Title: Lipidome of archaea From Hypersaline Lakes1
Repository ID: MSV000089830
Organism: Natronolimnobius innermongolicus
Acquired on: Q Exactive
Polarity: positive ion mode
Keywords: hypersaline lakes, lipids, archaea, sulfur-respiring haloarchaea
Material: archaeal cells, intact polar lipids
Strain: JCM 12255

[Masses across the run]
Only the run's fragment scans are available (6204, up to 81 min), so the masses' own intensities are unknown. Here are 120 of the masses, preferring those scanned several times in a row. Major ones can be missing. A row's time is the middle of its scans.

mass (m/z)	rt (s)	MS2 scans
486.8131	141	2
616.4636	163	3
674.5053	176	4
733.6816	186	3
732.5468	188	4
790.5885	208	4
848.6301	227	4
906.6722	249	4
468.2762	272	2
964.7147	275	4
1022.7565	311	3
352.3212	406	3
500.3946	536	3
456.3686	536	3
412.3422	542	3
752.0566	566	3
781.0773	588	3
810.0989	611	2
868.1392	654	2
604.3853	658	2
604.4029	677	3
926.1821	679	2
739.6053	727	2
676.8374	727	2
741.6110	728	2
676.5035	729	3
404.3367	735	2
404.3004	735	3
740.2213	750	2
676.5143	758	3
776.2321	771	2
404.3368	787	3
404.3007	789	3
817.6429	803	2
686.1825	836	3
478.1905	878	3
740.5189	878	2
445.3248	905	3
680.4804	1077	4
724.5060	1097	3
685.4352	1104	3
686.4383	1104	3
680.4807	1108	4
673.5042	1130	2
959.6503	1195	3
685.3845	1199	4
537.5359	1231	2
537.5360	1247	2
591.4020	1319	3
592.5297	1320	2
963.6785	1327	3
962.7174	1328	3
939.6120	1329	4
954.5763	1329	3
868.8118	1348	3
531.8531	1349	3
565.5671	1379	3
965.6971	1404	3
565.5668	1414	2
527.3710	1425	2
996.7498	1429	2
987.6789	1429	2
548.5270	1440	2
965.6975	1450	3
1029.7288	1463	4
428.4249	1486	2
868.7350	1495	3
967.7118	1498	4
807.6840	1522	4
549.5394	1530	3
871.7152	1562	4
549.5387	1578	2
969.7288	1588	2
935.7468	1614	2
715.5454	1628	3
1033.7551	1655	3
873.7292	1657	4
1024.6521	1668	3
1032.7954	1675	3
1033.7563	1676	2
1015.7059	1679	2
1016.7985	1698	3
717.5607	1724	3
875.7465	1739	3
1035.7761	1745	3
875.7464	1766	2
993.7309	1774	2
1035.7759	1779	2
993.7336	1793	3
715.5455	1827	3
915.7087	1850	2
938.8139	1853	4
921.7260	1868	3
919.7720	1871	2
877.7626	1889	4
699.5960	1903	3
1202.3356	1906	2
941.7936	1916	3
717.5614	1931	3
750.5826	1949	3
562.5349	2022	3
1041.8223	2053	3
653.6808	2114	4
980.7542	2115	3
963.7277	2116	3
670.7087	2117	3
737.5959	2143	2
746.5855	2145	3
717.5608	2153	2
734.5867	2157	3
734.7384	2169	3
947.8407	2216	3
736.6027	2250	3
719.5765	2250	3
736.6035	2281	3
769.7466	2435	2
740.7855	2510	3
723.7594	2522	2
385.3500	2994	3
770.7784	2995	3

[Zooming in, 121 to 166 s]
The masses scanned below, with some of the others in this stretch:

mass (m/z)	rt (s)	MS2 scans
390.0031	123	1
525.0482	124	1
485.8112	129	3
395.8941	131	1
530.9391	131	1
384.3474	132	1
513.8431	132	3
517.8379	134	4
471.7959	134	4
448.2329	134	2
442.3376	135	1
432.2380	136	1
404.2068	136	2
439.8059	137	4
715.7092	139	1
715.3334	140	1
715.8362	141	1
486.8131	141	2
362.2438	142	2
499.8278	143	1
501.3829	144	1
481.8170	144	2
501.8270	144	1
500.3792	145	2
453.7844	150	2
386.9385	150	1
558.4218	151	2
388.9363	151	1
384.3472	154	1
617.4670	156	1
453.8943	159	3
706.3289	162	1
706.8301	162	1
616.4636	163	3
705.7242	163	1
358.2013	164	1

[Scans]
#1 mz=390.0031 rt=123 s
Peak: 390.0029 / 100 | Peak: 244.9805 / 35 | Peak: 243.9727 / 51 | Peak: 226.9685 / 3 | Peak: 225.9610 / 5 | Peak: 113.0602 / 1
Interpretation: Likely inorganic or metal-containing ion. Confidence 0.65.

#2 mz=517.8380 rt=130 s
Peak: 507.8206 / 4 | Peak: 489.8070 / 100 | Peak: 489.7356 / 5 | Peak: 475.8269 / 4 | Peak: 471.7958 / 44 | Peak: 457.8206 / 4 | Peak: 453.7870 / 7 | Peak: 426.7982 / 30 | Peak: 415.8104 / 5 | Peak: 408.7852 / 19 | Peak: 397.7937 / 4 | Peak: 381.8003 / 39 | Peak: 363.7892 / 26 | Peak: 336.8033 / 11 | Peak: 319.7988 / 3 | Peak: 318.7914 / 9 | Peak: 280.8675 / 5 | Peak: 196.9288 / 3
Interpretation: Likely inorganic or metal-containing ion. Confidence 0.80.

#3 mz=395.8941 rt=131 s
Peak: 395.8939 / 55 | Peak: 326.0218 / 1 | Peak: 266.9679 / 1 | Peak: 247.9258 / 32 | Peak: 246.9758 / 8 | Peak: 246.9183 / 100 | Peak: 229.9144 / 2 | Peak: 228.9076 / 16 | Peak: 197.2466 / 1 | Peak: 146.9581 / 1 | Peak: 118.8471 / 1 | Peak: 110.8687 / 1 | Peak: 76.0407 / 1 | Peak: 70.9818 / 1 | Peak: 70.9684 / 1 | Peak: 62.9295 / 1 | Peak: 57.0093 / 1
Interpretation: Likely inorganic or metal-containing ion. Confidence 0.65.

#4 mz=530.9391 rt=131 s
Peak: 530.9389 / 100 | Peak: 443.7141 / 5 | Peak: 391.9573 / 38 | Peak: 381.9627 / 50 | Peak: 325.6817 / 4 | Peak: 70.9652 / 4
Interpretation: Likely inorganic or metal-containing ion. Confidence 0.65.

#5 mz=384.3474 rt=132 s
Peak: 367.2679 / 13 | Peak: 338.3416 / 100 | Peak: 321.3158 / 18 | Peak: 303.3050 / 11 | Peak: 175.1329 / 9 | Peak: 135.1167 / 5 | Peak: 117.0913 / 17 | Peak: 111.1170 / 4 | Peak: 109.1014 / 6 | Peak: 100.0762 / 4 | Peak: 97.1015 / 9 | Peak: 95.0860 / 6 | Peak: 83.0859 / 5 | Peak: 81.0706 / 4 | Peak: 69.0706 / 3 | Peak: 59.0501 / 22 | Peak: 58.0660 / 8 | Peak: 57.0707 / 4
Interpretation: Composition C23H46NO3+; not identified further.

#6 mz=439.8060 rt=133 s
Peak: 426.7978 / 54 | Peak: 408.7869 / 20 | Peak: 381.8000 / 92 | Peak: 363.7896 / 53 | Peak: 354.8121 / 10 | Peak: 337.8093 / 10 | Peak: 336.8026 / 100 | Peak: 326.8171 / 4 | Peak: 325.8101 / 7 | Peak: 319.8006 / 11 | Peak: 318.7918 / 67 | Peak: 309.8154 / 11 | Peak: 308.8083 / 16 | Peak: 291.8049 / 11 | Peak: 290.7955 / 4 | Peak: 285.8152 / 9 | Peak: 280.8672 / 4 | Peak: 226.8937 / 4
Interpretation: Likely inorganic or metal-containing ion. Confidence 0.80.

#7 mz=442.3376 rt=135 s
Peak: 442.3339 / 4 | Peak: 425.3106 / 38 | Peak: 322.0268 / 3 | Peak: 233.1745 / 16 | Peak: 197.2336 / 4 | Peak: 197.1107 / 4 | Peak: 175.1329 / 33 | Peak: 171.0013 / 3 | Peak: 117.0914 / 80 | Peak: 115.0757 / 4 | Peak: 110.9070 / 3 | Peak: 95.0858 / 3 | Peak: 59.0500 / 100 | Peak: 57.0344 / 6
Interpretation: Likely PPG (7), CC(O)COC(C)COC(C)COC(C)COC(C)COC(C)COC(C)CO (C21H44O8, [M+NH4]+). Confidence 0.85.
Peak formulas, by exact mass:
  m/z 57.0344 C3H5O+
  m/z 59.0500 C3H7O+
  m/z 115.0757 C6H11O2+
  m/z 117.0914 C6H13O2+
  m/z 175.1329 C9H19O3+
Possible structures for C21H44O8 [M+NH4]+ (probability):
  PPG (7), CC(O)COC(C)COC(C)COC(C)COC(C)COC(C)COC(C)CO, p=85%
  CC(O)COCC(C)OCC(C)OCC(C)OCC(C)OCC(C)OCC(C)O, p=3%
  other, p=12%

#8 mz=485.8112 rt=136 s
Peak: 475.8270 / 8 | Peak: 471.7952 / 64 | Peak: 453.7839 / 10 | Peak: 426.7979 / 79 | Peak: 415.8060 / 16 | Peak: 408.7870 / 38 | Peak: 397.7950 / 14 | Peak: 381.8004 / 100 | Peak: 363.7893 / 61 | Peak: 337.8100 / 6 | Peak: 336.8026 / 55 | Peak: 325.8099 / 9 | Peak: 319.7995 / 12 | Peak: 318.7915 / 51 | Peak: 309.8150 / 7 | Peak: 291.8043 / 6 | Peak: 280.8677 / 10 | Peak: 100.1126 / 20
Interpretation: Likely inorganic or metal-containing ion. Confidence 0.80.

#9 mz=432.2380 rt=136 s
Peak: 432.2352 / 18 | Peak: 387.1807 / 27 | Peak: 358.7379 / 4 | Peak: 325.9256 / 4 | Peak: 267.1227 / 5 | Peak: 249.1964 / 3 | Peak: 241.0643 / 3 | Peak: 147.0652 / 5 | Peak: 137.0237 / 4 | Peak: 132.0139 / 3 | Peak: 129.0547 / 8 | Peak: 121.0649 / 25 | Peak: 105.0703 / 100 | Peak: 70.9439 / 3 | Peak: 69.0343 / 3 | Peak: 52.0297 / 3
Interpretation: Best ion formula, uncertain: C24H34NO6+. Confidence 0.85.
Peak formulas, by exact mass:
  m/z 105.0703 C8H9+
  m/z 121.0649 C8H9O+
  m/z 129.0547 C6H9O3+
  m/z 137.0237 C7H5O3+
  m/z 147.0652 C6H11O4+
  m/z 387.1807 C22H27O6+
  m/z 432.2352 C24H34NO6+ precursor

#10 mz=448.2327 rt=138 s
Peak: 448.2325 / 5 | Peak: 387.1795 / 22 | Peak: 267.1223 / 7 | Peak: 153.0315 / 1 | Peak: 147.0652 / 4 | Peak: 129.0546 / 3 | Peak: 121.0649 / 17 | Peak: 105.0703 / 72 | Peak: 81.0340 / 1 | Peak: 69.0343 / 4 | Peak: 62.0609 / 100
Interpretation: Fragments with one fitting formula: 121.0649 C8H9O+, 105.0703 C8H9+, 62.0609 C2H8NO+. Formula: undetermined. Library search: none.

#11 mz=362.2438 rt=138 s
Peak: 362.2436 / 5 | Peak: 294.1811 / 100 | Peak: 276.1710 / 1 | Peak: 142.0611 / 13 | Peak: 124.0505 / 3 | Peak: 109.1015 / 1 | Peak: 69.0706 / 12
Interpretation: Best ion formula, uncertain: C20H32N3O3+.

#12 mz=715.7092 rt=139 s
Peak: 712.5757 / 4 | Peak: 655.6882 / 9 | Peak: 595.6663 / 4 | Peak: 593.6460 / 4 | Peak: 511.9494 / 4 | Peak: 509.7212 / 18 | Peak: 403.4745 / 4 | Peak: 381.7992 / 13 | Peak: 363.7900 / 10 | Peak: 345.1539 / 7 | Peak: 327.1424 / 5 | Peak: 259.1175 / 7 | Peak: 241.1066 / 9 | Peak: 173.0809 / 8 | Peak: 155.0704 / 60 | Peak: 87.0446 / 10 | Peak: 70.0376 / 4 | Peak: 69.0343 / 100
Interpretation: Fragments with one fitting formula: 87.0446 C4H7O2+, 69.0343 C4H5O+. Formula: undetermined. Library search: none.

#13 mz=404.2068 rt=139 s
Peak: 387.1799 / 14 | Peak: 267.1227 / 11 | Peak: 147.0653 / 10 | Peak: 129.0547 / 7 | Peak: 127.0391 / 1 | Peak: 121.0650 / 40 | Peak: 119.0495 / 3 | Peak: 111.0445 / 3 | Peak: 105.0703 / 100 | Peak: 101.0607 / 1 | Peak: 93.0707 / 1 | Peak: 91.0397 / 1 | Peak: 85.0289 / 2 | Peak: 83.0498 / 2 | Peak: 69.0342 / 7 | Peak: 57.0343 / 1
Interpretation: Likely formula C22H26O6 ([M+NH4]+, ion C22H30NO6+). Confidence 0.97.
Peak formulas, by exact mass:
  m/z 69.0342 C4H5O+
  m/z 105.0703 C8H9+
  m/z 121.0650 C8H9O+
  m/z 129.0547 C6H9O3+
  m/z 147.0653 C6H11O4+
Possible structures for C22H26O6 [M+NH4]+ (probability):
  Cc1ccc(C2OC3COC(c4ccc(C)cc4)OC3C(C(O)CO)O2)cc1, p=47%
  Cc1ccc(C2OCC(C(O)C(O)C3COC(c4ccc(C)cc4)O3)O2)cc1, p=9%
  Cc1ccccc1C1OC2COC(c3ccccc3C)OC2C(C(O)CO)O1, p=4%
  Cc1ccc(C2OCC(C3OC(c4ccc(C)cc4)OC3C(O)CO)O2)cc1, p=3%
  other, p=37%

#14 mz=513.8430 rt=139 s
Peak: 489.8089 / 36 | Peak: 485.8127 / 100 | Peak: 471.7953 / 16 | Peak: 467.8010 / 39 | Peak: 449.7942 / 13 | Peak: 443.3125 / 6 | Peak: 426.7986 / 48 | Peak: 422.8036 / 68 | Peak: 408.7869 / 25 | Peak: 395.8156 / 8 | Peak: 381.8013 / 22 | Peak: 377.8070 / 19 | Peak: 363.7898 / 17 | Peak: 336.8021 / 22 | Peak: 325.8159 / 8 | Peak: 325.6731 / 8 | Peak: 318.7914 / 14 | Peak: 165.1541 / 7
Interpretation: Likely inorganic or metal-containing ion. Confidence 0.80.

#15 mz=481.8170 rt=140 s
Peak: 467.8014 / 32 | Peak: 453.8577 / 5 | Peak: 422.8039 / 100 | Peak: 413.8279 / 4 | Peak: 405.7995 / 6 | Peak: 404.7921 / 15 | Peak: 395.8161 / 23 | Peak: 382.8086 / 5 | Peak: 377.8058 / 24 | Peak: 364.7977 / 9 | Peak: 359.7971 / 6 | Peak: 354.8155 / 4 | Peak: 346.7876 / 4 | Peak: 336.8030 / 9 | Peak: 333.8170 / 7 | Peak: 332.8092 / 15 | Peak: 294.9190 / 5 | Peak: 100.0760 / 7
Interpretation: Likely inorganic or metal-containing ion. Confidence 0.80.

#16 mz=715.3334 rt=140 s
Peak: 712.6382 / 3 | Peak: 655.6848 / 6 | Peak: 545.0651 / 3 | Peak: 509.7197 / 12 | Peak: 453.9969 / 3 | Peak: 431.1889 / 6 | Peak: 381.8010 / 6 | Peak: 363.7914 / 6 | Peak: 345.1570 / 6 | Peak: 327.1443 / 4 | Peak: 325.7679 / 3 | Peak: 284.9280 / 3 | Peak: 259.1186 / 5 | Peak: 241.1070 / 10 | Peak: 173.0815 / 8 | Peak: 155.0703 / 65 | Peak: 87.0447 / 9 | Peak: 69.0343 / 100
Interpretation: Fragments with one fitting formula: 87.0447 C4H7O2+, 69.0343 C4H5O+. Formula: undetermined. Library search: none.

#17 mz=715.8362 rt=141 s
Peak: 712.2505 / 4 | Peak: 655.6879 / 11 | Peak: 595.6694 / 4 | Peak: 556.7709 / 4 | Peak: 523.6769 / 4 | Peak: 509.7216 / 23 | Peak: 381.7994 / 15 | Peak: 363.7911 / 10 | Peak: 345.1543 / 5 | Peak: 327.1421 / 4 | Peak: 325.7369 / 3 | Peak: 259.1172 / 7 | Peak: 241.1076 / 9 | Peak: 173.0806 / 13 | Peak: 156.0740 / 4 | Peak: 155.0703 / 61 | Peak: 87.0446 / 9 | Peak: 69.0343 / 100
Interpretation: Fragments with one fitting formula: 87.0446 C4H7O2+, 69.0343 C4H5O+. Formula: undetermined. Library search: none.

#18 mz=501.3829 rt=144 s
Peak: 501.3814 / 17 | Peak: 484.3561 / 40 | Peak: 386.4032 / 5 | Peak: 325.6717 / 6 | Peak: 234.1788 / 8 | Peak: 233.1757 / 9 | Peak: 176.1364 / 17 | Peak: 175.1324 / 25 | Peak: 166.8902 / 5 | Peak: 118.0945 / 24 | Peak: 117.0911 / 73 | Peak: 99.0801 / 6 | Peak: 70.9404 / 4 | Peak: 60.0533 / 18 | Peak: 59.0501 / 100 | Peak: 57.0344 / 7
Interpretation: Tentatively PPG (8), CC(O)COC(C)COC(C)COC(C)COC(C)COC(C)COC(C)COC(C)CO (C24H50O9, [M+NH4]+). Confidence 0.65. Likely class: Organooxygen compounds. The selected precursor is its M+1 isotope peak.

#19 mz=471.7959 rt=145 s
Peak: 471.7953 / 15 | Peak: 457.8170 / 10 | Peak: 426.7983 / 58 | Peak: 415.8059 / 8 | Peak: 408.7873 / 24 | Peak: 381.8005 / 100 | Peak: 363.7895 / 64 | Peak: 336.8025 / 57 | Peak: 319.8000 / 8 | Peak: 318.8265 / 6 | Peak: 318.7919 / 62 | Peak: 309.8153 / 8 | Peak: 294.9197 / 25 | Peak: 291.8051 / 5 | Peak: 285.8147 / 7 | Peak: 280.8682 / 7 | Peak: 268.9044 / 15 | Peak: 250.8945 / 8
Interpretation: Likely inorganic or metal-containing ion. Confidence 0.80.

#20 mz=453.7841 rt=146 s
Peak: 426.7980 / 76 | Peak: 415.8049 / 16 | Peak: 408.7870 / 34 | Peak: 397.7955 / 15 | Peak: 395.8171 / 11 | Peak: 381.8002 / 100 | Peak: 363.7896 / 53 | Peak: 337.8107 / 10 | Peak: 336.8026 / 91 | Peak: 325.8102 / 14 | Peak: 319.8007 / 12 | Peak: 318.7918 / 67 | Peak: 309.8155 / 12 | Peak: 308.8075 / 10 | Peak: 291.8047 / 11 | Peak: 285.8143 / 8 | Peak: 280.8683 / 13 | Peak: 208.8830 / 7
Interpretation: Likely inorganic or metal-containing ion. Confidence 0.80.

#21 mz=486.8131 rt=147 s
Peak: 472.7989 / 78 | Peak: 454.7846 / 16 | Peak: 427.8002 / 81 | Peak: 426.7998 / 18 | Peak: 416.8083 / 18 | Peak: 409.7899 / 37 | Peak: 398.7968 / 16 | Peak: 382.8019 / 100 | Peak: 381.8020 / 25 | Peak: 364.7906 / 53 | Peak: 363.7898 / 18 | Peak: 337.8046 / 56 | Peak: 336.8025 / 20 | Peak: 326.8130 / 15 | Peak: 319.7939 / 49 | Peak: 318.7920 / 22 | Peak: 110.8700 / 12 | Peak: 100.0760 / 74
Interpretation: Likely inorganic or metal-containing ion. Confidence 0.80.

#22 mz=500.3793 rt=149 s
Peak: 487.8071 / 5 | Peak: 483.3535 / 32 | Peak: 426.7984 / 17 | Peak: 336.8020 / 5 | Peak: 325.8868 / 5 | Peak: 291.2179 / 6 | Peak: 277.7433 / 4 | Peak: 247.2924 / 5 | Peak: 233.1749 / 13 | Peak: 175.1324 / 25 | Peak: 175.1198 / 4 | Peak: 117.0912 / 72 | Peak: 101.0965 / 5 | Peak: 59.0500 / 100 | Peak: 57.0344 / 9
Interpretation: [M+NH4]+ of C24H50O9: PPG (8), CC(O)COC(C)COC(C)COC(C)COC(C)COC(C)COC(C)COC(C)CO, or an isomer much like it. Confidence 0.95.
Peak formulas, by exact mass:
  m/z 57.0344 C3H5O+
  m/z 59.0500 C3H7O+
  m/z 101.0965 C6H13O+
  m/z 117.0912 C6H13O2+
  m/z 233.1749 C12H25O4+
  m/z 483.3535 C24H51O9+
Possible structures for C24H50O9 [M+NH4]+ (probability):
  PPG (8), CC(O)COC(C)COC(C)COC(C)COC(C)COC(C)COC(C)COC(C)CO, p=50%
  CC(O)COC(C)COC(C)COC(C)COCC(C)OCC(C)OCC(C)OCC(C)O, p=6%
  other, p=44%

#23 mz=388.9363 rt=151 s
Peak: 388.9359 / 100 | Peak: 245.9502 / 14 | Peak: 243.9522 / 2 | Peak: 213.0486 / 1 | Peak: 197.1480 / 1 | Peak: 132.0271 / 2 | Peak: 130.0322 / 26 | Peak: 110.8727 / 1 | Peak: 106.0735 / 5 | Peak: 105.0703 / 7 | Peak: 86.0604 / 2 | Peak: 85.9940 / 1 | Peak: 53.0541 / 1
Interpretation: Fragments with one fitting formula: 105.0703 C8H9+, 86.0604 C4H8NO+. Formula: undetermined. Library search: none.

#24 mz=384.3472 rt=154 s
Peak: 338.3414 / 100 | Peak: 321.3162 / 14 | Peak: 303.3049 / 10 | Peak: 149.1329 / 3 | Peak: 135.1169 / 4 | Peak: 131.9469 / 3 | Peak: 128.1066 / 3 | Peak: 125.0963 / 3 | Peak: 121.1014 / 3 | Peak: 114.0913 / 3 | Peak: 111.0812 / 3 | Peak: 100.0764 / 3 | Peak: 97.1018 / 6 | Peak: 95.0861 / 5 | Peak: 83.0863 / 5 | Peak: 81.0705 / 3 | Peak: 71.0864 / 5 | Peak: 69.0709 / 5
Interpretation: Composition C23H46NO3+; not identified further.

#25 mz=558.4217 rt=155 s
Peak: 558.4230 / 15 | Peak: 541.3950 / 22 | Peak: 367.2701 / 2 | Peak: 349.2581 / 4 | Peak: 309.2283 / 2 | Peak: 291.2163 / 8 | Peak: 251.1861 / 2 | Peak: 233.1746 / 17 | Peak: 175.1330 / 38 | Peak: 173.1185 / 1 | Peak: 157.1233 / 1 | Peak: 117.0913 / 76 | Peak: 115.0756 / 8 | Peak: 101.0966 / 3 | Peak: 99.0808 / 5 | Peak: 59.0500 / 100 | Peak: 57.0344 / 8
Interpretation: Likely PPG (9), CC(O)COC(C)COC(C)COC(C)COC(C)COC(C)COC(C)COC(C)COC(C)CO (C27H56O10, [M+NH4]+). Confidence 0.87. Likely class: Organooxygen compounds.
Peak formulas, by exact mass:
  m/z 57.0344 C3H5O+
  m/z 59.0500 C3H7O+
  m/z 99.0808 C6H11O+
  m/z 115.0756 C6H11O2+
  m/z 117.0913 C6H13O2+
  m/z 175.1330 C9H19O3+
  m/z 558.4230 C27H60NO10+ precursor
Possible structures for C27H56O10 [M+NH4]+ (probability):
  PPG (9), CC(O)COC(C)COC(C)COC(C)COC(C)COC(C)COC(C)COC(C)COC(C)CO, p=87%
  other, p=13%

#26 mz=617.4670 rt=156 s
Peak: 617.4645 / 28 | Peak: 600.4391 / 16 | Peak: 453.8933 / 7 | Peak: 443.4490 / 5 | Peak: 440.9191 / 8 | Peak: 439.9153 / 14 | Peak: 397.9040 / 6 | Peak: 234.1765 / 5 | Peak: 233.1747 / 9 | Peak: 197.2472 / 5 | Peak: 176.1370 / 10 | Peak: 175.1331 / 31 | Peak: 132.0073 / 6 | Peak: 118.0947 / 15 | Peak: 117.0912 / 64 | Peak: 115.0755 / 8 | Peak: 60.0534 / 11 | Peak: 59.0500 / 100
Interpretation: Likely PPG (10), CC(O)COC(C)COC(C)COC(C)COC(C)COC(C)COC(C)COC(C)COC(C)COC(C)CO (C30H62O11, [M+NH4]+). Confidence 0.74. Likely class: Organooxygen compounds. The selected precursor is its M+1 isotope peak.

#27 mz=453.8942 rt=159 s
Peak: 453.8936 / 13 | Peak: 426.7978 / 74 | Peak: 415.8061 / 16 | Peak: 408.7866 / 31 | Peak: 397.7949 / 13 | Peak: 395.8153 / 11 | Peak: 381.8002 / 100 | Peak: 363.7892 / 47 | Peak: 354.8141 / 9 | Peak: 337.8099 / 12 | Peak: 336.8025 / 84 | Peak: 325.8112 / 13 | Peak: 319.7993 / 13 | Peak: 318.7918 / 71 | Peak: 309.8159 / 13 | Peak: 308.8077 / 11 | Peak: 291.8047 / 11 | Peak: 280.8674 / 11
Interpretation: Likely inorganic or metal-containing ion. Confidence 0.80.

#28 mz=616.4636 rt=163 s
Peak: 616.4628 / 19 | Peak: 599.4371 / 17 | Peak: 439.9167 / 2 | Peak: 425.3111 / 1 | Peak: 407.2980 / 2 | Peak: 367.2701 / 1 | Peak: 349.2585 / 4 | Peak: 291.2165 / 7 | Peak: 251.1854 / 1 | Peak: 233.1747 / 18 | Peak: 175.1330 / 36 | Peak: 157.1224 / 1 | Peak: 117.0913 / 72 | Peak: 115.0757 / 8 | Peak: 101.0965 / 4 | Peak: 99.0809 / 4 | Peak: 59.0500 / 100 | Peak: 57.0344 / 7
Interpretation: Likely PPG (10), CC(O)COC(C)COC(C)COC(C)COC(C)COC(C)COC(C)COC(C)COC(C)COC(C)CO (C30H62O11, [M+NH4]+). Confidence 0.80. Likely class: Organooxygen compounds.
Peak formulas, by exact mass:
  m/z 57.0344 C3H5O+
  m/z 59.0500 C3H7O+
  m/z 115.0757 C6H11O2+
  m/z 117.0913 C6H13O2+
  m/z 175.1330 C9H19O3+
  m/z 616.4628 C30H66NO11+ precursor
Possible structures for C30H62O11 [M+NH4]+ (probability):
  PPG (10), CC(O)COC(C)COC(C)COC(C)COC(C)COC(C)COC(C)COC(C)COC(C)COC(C)CO, p=80%
  CC(O)COC(C)COC(C)COC(C)COC(C)COCC(C)OCC(C)OCC(C)OCC(C)OCC(C)O, p=6%
  other, p=14%

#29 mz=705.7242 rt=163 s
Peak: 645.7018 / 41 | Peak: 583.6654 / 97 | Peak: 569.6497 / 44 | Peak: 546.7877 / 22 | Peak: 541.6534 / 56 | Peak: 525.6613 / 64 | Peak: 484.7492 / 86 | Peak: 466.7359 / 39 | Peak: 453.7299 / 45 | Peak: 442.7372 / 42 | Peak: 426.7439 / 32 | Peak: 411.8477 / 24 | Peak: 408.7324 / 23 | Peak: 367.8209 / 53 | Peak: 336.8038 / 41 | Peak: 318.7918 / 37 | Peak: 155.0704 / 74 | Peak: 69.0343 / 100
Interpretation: Mass differences fit C6H12O6 to 525.6613. Fragments with one fitting formula: 69.0343 C4H5O+. Formula: undetermined. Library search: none.

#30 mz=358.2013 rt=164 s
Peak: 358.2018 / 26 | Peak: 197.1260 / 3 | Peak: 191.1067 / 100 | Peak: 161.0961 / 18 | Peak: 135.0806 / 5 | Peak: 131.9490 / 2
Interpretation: Bisphenol A diglycidyl ether, CC(C)(c1ccc(OCC2CO2)cc1)c1ccc(OCC2CO2)cc1; C21H24O4, [M+NH4]+. No standard was run. Confidence 0.90.
Peak formulas, by exact mass:
  m/z 135.0806 C9H11O+
  m/z 161.0961 C11H13O+
  m/z 191.1067 C12H15O2+ (piece *C(C)(C)c1ccc(OCC2CO2)cc1)
  m/z 358.2018 C21H28NO4+ precursor
Possible structures for C21H24O4 [M+NH4]+ (probability):
  Bisphenol A diglycidyl ether, CC(C)(c1ccc(OCC2CO2)cc1)c1ccc(OCC2CO2)cc1, p=90%
  other, p=10%

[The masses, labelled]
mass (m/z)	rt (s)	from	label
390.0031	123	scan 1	probably an inorganic or metal-containing ion
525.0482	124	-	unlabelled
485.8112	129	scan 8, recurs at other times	probably an inorganic or metal-containing ion (perhaps background, or a peak's tail)
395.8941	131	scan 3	probably an inorganic or metal-containing ion
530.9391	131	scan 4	probably an inorganic or metal-containing ion
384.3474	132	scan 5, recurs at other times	probably C23H46NO3+ (perhaps background, or a peak's tail)
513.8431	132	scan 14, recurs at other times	probably an inorganic or metal-containing ion (perhaps background, or a peak's tail)
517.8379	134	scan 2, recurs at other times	probably an inorganic or metal-containing ion (perhaps background, or a peak's tail)
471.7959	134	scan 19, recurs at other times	probably an inorganic or metal-containing ion (perhaps background, or a peak's tail)
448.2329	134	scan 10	unlabelled
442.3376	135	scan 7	likely PPG (7), C21H44O8 [M+NH4]+, usually a lab contaminant
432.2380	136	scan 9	tentatively C24H34NO6+
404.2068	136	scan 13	probably C22H26O6 [M+NH4]+
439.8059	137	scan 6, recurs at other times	probably an inorganic or metal-containing ion (perhaps background, or a peak's tail)
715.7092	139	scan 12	unlabelled
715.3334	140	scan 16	unlabelled
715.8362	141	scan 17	unlabelled
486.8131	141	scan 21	probably an inorganic or metal-containing ion
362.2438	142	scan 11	tentatively C20H32N3O3+
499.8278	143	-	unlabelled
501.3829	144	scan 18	perhaps an isotope peak of C24H54NO9+
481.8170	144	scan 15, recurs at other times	probably an inorganic or metal-containing ion (perhaps background, or a peak's tail)
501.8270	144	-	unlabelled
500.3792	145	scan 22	PPG (8) or an isomer, C24H50O9 [M+NH4]+, usually a lab contaminant
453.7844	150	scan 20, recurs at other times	probably an inorganic or metal-containing ion (perhaps background, or a peak's tail)
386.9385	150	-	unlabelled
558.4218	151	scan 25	likely PPG (9), C27H56O10 [M+NH4]+, usually a lab contaminant
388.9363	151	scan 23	unlabelled
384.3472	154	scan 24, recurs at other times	probably C23H46NO3+ (perhaps background, or a peak's tail)
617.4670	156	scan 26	perhaps an isotope peak of C30H66NO11+
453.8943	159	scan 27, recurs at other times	probably an inorganic or metal-containing ion (perhaps background, or a peak's tail)
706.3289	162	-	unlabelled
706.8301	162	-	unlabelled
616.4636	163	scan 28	likely PPG (10), C30H62O11 [M+NH4]+, usually a lab contaminant
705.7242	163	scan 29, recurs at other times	unlabelled (perhaps background, or a peak's tail)
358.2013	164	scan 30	Bisphenol A diglycidyl ether, C21H24O4 [M+NH4]+, usually a lab contaminant